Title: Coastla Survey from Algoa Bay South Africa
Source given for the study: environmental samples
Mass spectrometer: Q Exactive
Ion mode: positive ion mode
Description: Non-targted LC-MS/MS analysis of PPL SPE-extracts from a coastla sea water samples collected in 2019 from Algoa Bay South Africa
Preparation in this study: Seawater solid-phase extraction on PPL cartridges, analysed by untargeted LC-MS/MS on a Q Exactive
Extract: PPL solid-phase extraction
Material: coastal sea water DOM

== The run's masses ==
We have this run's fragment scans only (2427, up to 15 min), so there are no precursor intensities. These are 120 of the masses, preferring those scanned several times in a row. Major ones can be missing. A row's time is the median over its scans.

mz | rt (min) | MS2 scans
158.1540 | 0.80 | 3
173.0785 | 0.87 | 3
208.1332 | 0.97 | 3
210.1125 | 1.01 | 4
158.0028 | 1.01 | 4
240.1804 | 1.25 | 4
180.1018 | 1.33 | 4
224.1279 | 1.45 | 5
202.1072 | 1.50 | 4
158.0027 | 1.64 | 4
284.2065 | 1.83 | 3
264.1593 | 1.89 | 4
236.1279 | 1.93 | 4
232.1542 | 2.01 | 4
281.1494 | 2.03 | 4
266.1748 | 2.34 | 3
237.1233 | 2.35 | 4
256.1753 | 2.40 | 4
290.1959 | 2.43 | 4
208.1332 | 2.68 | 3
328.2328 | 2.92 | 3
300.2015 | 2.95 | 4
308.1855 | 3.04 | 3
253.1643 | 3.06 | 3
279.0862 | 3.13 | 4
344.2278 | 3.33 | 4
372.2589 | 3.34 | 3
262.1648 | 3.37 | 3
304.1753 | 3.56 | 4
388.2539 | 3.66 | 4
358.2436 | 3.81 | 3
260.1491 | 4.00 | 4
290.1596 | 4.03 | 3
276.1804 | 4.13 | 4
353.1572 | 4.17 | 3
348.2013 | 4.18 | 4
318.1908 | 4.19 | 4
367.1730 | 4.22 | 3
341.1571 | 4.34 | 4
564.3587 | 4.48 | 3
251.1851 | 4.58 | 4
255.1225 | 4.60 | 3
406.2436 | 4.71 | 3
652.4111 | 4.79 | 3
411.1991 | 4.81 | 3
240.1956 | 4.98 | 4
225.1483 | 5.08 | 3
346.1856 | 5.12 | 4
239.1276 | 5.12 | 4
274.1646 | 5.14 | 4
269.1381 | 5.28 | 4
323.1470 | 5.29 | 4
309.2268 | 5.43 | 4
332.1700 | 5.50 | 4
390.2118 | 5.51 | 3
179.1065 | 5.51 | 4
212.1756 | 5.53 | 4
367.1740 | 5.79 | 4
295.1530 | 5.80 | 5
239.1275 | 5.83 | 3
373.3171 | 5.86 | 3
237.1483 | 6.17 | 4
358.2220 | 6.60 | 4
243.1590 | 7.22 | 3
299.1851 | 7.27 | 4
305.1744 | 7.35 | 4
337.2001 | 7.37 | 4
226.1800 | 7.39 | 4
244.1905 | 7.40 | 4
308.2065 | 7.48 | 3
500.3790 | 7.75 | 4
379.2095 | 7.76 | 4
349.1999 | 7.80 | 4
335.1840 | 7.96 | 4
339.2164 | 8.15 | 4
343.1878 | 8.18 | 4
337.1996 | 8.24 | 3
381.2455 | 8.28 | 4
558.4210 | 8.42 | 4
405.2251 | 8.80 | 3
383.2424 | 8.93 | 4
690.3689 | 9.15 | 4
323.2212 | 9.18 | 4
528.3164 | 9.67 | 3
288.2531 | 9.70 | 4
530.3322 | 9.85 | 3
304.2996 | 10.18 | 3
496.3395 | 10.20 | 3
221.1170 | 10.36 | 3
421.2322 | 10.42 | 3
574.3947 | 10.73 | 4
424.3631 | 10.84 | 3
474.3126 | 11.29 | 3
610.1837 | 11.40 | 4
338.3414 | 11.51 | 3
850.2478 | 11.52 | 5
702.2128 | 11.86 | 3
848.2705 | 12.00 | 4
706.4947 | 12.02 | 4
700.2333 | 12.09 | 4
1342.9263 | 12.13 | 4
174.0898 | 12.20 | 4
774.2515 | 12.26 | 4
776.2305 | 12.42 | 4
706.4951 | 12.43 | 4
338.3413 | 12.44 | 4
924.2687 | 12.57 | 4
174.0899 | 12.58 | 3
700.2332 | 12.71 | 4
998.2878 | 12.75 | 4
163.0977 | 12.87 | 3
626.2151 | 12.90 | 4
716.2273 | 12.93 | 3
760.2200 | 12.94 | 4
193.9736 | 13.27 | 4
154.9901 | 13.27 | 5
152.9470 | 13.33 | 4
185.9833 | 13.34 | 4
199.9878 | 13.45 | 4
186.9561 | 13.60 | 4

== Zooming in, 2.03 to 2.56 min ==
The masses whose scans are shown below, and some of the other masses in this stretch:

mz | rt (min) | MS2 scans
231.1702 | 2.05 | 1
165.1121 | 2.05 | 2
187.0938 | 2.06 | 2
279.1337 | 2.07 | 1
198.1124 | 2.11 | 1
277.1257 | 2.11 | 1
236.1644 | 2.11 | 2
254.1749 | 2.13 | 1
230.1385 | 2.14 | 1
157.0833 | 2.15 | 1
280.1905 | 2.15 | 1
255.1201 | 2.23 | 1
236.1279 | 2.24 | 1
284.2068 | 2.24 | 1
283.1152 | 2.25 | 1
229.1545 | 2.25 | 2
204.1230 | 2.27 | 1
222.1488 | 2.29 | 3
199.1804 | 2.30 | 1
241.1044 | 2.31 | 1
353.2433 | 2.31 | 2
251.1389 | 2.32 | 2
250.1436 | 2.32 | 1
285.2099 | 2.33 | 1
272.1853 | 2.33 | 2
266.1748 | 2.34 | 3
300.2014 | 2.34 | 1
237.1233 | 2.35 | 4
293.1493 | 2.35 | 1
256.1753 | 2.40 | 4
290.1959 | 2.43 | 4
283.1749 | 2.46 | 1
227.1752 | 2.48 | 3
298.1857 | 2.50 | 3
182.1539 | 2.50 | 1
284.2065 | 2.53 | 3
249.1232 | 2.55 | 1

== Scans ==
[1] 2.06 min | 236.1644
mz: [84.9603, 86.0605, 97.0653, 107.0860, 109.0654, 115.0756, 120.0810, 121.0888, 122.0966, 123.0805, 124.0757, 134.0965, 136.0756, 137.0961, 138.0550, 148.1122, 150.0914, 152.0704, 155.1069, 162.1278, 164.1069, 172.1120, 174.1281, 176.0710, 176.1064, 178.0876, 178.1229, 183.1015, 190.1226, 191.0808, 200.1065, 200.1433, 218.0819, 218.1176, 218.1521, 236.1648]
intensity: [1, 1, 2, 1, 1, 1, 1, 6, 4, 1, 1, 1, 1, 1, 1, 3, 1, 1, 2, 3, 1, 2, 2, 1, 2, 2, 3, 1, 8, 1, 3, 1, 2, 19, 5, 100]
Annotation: C14H22NO2+; most likely C14H21NO2 as [M+H]+. No structure assigned. Confidence 0.93.
Fragment ions:
86.0605 = C4H8NO+
97.0653 = C6H9O+
107.0860 = C8H11+
109.0654 = C7H9O+
115.0756 = C6H11O2+
120.0810 = C8H10N+
122.0966 = C8H12N+
124.0757 = C7H10NO+
134.0965 = C9H12N+
136.0756 = C8H10NO+
137.0961 = C9H13O+ (loss of C5H9NO)
138.0550 = C7H8NO2+ (loss of C7H14)
148.1122 = C10H14N+ (loss of C4H8O2)
150.0914 = C9H12NO+ (loss of C5H10O)
152.0704 = C8H10NO2+ (loss of C6H12)
155.1069 = C9H15O2+ (loss of C5H7N)
162.1278 = C11H16N+ (loss of C3H6O2)
164.1069 = C10H14NO+ (loss of C4H8O)
172.1120 = C12H14N+
174.1281 = C12H16N+ (loss of C2H6O2)
178.0876 = C10H12NO2+ (loss of C4H10)
178.1229 = C11H16NO+ (loss of C3H6O)
190.1226 = C12H16NO+ (loss of C2H6O)
200.1433 = C14H18N+ (loss of 2 H2O)
236.1648 = C14H22NO2+ precursor

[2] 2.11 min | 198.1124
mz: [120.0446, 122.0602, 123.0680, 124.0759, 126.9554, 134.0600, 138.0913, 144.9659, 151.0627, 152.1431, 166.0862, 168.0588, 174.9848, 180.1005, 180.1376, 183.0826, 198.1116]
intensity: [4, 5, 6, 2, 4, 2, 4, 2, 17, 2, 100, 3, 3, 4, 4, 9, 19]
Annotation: C10H16NO3+; most likely C10H15NO3 as [M+H]+. No structure assigned. Confidence 0.95.
Fragment ions:
120.0446 = C7H6NO+
122.0602 = C7H8NO+ (loss of C3H8O2)
151.0627 = C8H9NO2+•
166.0862 = C9H12NO2+ (loss of CH4O)
198.1116 = C10H16NO3+ precursor

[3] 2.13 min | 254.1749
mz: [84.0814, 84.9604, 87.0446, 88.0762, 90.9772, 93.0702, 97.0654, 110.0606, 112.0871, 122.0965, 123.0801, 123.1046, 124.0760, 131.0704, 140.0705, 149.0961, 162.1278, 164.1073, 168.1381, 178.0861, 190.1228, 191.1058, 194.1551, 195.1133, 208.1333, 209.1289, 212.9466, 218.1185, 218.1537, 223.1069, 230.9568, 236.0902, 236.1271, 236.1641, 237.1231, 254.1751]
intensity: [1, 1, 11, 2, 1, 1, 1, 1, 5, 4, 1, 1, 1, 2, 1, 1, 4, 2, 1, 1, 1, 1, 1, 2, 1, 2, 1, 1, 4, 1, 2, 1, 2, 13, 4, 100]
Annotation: Ion formula C14H24NO3+; adduct and structure open. Confidence 0.98.
Fragment ions:
84.0814 = C5H10N+
87.0446 = C4H7O2+
88.0762 = C4H10NO+
93.0702 = C7H9+
97.0654 = C6H9O+
110.0606 = C6H8NO+
122.0965 = C8H12N+
124.0760 = C7H10NO+
131.0704 = C6H11O3+
140.0705 = C7H10NO2+
149.0961 = C10H13O+
162.1278 = C11H16N+ (loss of C3H8O3)
164.1073 = C10H14NO+ (loss of C4H10O2)
168.1381 = C10H18NO+ (loss of C4H6O2)
190.1228 = C12H16NO+
194.1551 = C12H20NO+ (loss of C2H4O2)
208.1333 = C12H18NO2+ (loss of C2H6O)
218.1537 = C14H20NO+ (loss of 2 H2O)
236.1641 = C14H22NO2+ (loss of H2O)
254.1751 = C14H24NO3+ precursor

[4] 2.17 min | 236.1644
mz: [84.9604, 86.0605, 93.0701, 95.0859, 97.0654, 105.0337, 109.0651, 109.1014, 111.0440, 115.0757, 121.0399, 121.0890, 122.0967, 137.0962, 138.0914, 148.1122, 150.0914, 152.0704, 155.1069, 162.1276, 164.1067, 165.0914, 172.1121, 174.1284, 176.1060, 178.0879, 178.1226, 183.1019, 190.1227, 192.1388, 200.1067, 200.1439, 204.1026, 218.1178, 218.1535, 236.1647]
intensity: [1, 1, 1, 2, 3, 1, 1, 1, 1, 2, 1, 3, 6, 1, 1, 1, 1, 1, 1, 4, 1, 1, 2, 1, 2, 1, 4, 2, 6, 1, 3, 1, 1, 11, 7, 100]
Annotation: C14H22NO2+; most likely C14H21NO2 as [M+H]+. No structure assigned. Confidence 0.94.
Fragment ions:
86.0605 = C4H8NO+
93.0701 = C7H9+
95.0859 = C7H11+
97.0654 = C6H9O+
105.0337 = C7H5O+
109.0651 = C7H9O+
109.1014 = C8H13+
111.0440 = C6H7O2+
115.0757 = C6H11O2+
122.0967 = C8H12N+
137.0962 = C9H13O+ (loss of C5H9NO)
138.0914 = C8H12NO+ (loss of C6H10O)
148.1122 = C10H14N+ (loss of C4H8O2)
150.0914 = C9H12NO+ (loss of C5H10O)
152.0704 = C8H10NO2+ (loss of C6H12)
155.1069 = C9H15O2+ (loss of C5H7N)
162.1276 = C11H16N+ (loss of C3H6O2)
164.1067 = C10H14NO+ (loss of C4H8O)
165.0914 = C10H13O2+ (loss of C4H9N)
172.1121 = C12H14N+
174.1284 = C12H16N+ (loss of C2H6O2)
178.1226 = C11H16NO+ (loss of C3H6O)
190.1227 = C12H16NO+ (loss of C2H6O)
192.1388 = C12H18NO+ (loss of C2H4O)
200.1439 = C14H18N+ (loss of 2 H2O)
218.1535 = C14H20NO+ (loss of H2O)
236.1647 = C14H22NO2+ precursor

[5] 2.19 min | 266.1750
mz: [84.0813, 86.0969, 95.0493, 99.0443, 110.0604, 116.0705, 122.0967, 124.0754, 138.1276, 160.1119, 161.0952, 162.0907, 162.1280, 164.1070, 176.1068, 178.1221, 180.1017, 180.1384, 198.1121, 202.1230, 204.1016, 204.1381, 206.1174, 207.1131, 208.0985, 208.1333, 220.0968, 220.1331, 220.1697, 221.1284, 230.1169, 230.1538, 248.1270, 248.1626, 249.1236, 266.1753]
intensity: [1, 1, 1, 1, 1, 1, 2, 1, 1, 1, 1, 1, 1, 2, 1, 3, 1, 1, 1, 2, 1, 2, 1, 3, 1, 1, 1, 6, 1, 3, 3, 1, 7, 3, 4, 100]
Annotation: C15H24NO3+; most likely C15H23NO3 as [M+H]+. No structure assigned. Confidence 0.89.
Fragment ions:
84.0813 = C5H10N+
86.0969 = C5H12N+
95.0493 = C6H7O+
99.0443 = C5H7O2+
110.0604 = C6H8NO+
116.0705 = C5H10NO2+
122.0967 = C8H12N+
124.0754 = C7H10NO+
138.1276 = C9H16N+
160.1119 = C11H14N+
162.0907 = C10H12NO+
162.1280 = C11H16N+
164.1070 = C10H14NO+
176.1068 = C11H14NO+ (loss of C4H10O2)
178.1221 = C11H16NO+ (loss of C4H8O2)
180.1017 = C10H14NO2+ (loss of C5H10O)
180.1384 = C11H18NO+ (loss of C4H6O2)
198.1121 = C10H16NO3+ (loss of C5H8)
202.1230 = C13H16NO+
204.1016 = C12H14NO2+
204.1381 = C13H18NO+ (loss of C2H6O2)
206.1174 = C12H16NO2+ (loss of C3H8O)
208.1333 = C12H18NO2+ (loss of C3H6O)
220.1331 = C13H18NO2+ (loss of C2H6O)
220.1697 = C14H22NO+ (loss of CH2O2)
230.1538 = C15H20NO+ (loss of 2 H2O)
266.1753 = C15H24NO3+ precursor
Chance of each structure for C15H23NO3 [M+H]+:
0.10 Etilefrine pivalate, CCNCC(O)c1cccc(OC(=O)C(C)(C)C)c1
0.90 something else

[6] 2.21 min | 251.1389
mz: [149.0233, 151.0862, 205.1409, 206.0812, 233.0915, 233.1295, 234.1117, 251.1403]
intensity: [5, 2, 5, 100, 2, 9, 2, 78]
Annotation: Ion formula C13H19N2O3+; adduct and structure open. Confidence 0.99.
Fragment ions:
149.0233 = C8H5O3+
206.0812 = C11H12NO3+ (loss of C2H7N)
233.1295 = C13H17N2O2+ (loss of H2O)
251.1403 = C13H19N2O3+ precursor

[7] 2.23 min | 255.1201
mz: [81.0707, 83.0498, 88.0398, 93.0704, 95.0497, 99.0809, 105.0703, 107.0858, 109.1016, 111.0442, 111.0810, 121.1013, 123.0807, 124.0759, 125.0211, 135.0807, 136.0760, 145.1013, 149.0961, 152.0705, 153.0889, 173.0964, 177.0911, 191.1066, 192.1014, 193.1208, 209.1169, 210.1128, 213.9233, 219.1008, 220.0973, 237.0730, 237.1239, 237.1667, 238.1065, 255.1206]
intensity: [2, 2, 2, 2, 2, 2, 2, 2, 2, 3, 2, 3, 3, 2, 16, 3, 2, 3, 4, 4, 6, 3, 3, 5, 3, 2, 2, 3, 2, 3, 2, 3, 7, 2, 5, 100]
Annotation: Best ion formula, uncertain: C11H20NaO5+. Confidence 0.81.
Fragment ions:
81.0707 = C6H9+
83.0498 = C5H7O+
93.0704 = C7H9+
95.0497 = C6H7O+
99.0809 = C6H11O+
105.0703 = C8H9+
107.0858 = C8H11+
109.1016 = C8H13+
111.0442 = C6H7O2+
111.0810 = C7H11O+
125.0211 = C4H6NaO3+
135.0807 = C9H11O+
149.0961 = C10H13O+
153.0889 = C7H14NaO2+
177.0911 = C11H13O2+
193.1208 = C10H18NaO2+ (loss of CH2O3)
255.1206 = C11H20NaO5+ precursor

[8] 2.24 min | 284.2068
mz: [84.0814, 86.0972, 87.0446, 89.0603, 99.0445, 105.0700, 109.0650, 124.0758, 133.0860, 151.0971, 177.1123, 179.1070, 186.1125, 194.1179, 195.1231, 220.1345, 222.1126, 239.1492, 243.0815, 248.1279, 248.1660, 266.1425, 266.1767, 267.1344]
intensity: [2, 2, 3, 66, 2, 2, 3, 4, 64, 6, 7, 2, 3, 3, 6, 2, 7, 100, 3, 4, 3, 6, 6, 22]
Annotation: C12H30NO6+; most likely C12H26O6 as [M+NH4]+. No structure assigned. Confidence 0.90. Likely class: Organooxygen compounds.
Fragment ions:
89.0603 = C4H9O2+
133.0860 = C6H13O3+
151.0971 = C6H15O4+
195.1231 = C8H19O5+ (loss of C4H11NO)
239.1492 = C10H23O6+ (loss of C2H7N)
Chance of each structure for C12H26O6 [M+NH4]+:
0.41 3,6,9,12,15-Pentaoxaheptadecan-1-ol, CCOCCOCCOCCOCCOCCO
0.59 something else

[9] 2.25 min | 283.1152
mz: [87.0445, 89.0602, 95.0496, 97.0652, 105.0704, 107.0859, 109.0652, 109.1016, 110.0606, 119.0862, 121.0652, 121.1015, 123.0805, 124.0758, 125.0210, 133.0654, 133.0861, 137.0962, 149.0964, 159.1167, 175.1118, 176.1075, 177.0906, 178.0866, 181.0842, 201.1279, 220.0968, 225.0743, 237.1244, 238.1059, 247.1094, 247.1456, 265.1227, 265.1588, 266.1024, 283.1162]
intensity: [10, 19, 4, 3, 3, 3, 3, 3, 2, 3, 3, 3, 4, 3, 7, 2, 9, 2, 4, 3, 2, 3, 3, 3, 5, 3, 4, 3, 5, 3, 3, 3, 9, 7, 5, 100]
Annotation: Best ion formula, uncertain: C12H20NaO6+. Confidence 0.63.
Fragment ions:
87.0445 = C4H7O2+
89.0602 = C4H9O2+
95.0496 = C6H7O+
97.0652 = C6H9O+
105.0704 = C8H9+
107.0859 = C8H11+
109.0652 = C7H9O+
109.1016 = C8H13+
119.0862 = C9H11+
121.0652 = C8H9O+
125.0210 = C4H6NaO3+
133.0654 = C9H9O+
133.0861 = C6H13O3+
137.0962 = C9H13O+
149.0964 = C10H13O+
177.0906 = C11H13O2+
181.0842 = C8H14NaO3+
225.0743 = C9H14NaO5+ (loss of C3H6O)
283.1162 = C12H20NaO6+ precursor
Chance of each structure for C12H20O6 [M+Na]+:
0.13 CC1(C)OCC(C2OC3OC(C)(C)OC3C2O)O1
0.04 CC1(C)OC2C(O)C3OC(C)(C)OC3C(O)C2O1
0.83 something else

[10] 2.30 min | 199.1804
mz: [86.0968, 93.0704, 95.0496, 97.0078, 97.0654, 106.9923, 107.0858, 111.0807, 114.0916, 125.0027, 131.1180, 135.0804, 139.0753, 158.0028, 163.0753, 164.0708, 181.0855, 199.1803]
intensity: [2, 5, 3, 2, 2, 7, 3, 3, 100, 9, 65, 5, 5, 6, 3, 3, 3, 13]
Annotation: C11H23N2O+; most likely C11H22N2O as [M+H]+. No structure assigned. Confidence 0.94.
Fragment ions:
93.0704 = C7H9+
114.0916 = C6H12NO+ (loss of C5H11N)
131.1180 = C6H15N2O+ (loss of C5H8)
199.1803 = C11H23N2O+ precursor
Chance of each structure for C11H22N2O [M+H]+:
0.16 CC(=O)NCCCCNC1CCCC1
0.84 something else

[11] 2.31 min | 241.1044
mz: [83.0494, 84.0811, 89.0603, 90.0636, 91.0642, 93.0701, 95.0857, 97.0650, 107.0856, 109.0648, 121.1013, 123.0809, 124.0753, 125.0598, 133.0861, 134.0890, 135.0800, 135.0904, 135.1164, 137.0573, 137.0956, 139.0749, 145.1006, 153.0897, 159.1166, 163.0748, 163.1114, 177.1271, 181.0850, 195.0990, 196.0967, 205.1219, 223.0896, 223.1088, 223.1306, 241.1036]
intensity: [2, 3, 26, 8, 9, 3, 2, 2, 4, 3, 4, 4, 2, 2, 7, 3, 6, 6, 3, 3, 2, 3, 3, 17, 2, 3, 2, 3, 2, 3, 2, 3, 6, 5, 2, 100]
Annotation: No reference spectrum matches. No confident formula. Neutral losses: CH2O2 to 195.0990. Low-mass fragments fit 133.0861 C6H13O3+, 97.0650 C6H9O+, 95.0857 C7H11+, 89.0603 C4H9O2+, 84.0811 C5H10N+, 83.0494 C5H7O+. Commonly read as 133.0861 (polyethylene glycol unit), 89.0603 (polyethylene glycol unit), though other structures fit.

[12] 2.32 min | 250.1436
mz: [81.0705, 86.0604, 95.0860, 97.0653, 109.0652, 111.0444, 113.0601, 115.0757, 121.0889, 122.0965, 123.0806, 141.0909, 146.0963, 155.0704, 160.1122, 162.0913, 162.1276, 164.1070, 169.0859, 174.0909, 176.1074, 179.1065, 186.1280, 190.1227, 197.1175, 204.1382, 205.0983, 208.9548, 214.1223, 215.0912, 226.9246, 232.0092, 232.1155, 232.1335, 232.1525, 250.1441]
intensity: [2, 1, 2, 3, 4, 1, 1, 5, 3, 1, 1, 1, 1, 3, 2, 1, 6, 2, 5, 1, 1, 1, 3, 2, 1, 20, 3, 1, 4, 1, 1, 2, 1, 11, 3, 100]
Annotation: Ion formula C14H20NO3+; adduct and structure open. Confidence 0.99.
Fragment ions:
81.0705 = C6H9+
86.0604 = C4H8NO+
95.0860 = C7H11+
97.0653 = C6H9O+
109.0652 = C7H9O+
111.0444 = C6H7O2+
113.0601 = C6H9O2+
115.0757 = C6H11O2+
122.0965 = C8H12N+
141.0909 = C8H13O2+
146.0963 = C10H12N+
155.0704 = C8H11O3+ (loss of C6H9N)
160.1122 = C11H14N+ (loss of C3H6O3)
162.0913 = C10H12NO+ (loss of C4H8O2)
162.1276 = C11H16N+ (loss of C3H4O3)
164.1070 = C10H14NO+ (loss of C4H6O2)
169.0859 = C9H13O3+ (loss of C5H7N)
174.0909 = C11H12NO+ (loss of C3H8O2)
176.1074 = C11H14NO+ (loss of C3H6O2)
179.1065 = C11H15O2+ (loss of C3H5NO)
186.1280 = C13H16N+ (loss of CH2O2 + H2O)
190.1227 = C12H16NO+ (loss of C2H4O2)
197.1175 = C11H17O3+ (loss of C3H3N)
204.1382 = C13H18NO+ (loss of CH2O2)
214.1223 = C14H16NO+ (loss of 2 H2O)
232.1335 = C14H18NO2+ (loss of H2O)
250.1441 = C14H20NO3+ precursor

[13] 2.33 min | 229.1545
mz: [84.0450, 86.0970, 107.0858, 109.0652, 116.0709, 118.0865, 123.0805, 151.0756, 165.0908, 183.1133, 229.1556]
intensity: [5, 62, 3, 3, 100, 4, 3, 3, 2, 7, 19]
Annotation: C11H21N2O3+; most likely C11H20N2O3 as [M+H]+. No structure assigned. Confidence 0.96. Likely class: Carboxylic acids and derivatives.
Fragment ions:
84.0450 = C4H6NO+
86.0970 = C5H12N+
116.0709 = C5H10NO2+
183.1133 = C9H15N2O2+ (loss of C2H6O)
229.1556 = C11H21N2O3+ precursor
Chance of each structure for C11H20N2O3 [M+H]+:
0.18 H-Ile-Pro-OH, CCC(C)C(N)C(=O)N1CCCC1C(=O)O
0.14 Leucylproline, CC(C)CC(N)C(=O)N1CCCC1C(=O)O
0.68 something else

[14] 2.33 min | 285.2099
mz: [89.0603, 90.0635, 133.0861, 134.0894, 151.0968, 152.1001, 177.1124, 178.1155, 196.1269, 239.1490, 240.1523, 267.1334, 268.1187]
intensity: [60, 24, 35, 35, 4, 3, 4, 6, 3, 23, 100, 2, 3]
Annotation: Ion formula C12H30NO6+; adduct and structure open. The selected precursor is its M+1 isotope peak.

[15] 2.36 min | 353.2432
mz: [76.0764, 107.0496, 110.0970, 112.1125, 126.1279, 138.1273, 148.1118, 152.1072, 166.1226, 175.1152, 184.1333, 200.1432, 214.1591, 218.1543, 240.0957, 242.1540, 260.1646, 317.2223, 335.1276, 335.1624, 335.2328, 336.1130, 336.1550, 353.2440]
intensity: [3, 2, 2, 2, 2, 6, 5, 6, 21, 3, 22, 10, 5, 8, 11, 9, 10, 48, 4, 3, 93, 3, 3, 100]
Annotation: C19H33N2O4+; most likely C19H32N2O4 as [M+H]+. No structure assigned. Confidence 0.85.
Fragment ions:
138.1273 = C9H16N+
148.1118 = C10H14N+
152.1072 = C9H14NO+
166.1226 = C10H16NO+
184.1333 = C10H18NO2+
218.1543 = C14H20NO+
242.1540 = C16H20NO+
260.1646 = C16H22NO2+
317.2223 = C19H29N2O2+ (loss of 2 H2O)
335.2328 = C19H31N2O3+ (loss of H2O)
353.2440 = C19H33N2O4+ precursor

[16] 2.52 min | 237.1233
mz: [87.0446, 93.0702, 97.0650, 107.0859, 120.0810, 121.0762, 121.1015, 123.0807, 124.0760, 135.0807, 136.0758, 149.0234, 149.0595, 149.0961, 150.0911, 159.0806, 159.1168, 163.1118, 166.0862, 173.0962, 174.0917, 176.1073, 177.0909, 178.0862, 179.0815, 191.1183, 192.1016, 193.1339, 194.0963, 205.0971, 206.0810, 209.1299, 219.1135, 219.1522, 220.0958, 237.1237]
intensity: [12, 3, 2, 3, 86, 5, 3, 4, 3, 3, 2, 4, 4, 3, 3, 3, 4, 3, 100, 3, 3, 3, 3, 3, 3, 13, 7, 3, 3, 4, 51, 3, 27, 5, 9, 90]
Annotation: Ion formula C12H17N2O3+; adduct and structure open. Confidence 1.00.
Fragment ions:
87.0446 = C4H7O2+
120.0810 = C8H10N+
121.0762 = C7H9N2+
166.0862 = C9H12NO2+ (loss of C3H5NO)
191.1183 = C11H15N2O+ (loss of CH2O2)
192.1016 = C11H14NO2+ (loss of CH3NO)
205.0971 = C11H13N2O2+ (loss of CH4O)
206.0810 = C11H12NO3+ (loss of CH5N)
219.1135 = C12H15N2O2+ (loss of H2O)
237.1237 = C12H17N2O3+ precursor

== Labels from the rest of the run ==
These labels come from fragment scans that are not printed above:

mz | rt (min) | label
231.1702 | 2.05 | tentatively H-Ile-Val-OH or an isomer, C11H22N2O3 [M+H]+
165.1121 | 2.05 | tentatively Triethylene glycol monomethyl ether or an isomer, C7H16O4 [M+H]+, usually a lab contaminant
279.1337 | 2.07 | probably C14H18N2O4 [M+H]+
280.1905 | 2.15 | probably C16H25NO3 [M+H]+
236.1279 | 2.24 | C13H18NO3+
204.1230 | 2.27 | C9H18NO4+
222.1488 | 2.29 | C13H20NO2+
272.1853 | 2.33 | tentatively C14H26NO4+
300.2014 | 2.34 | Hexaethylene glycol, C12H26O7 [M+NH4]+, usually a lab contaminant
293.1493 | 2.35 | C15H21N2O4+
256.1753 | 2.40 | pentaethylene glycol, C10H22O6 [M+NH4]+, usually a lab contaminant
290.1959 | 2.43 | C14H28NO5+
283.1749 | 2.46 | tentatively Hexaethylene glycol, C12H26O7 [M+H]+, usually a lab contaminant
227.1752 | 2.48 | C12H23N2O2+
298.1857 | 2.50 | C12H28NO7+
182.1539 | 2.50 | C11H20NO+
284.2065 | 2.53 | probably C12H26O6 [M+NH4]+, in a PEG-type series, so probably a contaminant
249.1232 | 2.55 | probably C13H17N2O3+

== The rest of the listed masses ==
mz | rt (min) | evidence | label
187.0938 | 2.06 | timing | probably [M+Na]+ of the molecule that gives 165.1121 (tentatively Triethylene glycol monomethyl ether or an isomer), usually a lab contaminant
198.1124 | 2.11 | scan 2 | probably C10H15NO3 [M+H]+
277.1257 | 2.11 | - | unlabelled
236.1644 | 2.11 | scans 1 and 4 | probably C14H21NO2 [M+H]+
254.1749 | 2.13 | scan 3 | C14H24NO3+
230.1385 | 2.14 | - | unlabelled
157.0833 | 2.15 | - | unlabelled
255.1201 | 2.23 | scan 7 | tentatively C11H20NaO5+
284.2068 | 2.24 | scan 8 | probably C12H26O6 [M+NH4]+, in a PEG-type series, so probably a contaminant
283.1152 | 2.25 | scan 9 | tentatively C12H20NaO6+
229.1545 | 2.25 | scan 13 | probably C11H20N2O3 [M+H]+
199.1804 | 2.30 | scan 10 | probably C11H22N2O [M+H]+
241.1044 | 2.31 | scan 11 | unlabelled
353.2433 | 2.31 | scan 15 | probably C19H32N2O4 [M+H]+
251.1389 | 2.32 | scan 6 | C13H19N2O3+
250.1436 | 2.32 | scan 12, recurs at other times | C14H20NO3+ (perhaps background, or a peak's tail)
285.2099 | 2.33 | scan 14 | perhaps an isotope peak of C12H30NO6+
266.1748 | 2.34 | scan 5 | probably C15H23NO3 [M+H]+
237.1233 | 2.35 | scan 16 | C12H17N2O3+

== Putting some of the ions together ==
- At 2.05 min, 2 masses probably come from one molecule, tentatively Triethylene glycol monomethyl ether or an isomer (C7H16O4), usually a lab contaminant: 165.1121 [M+H]+ and 187.0938 [M+Na]+.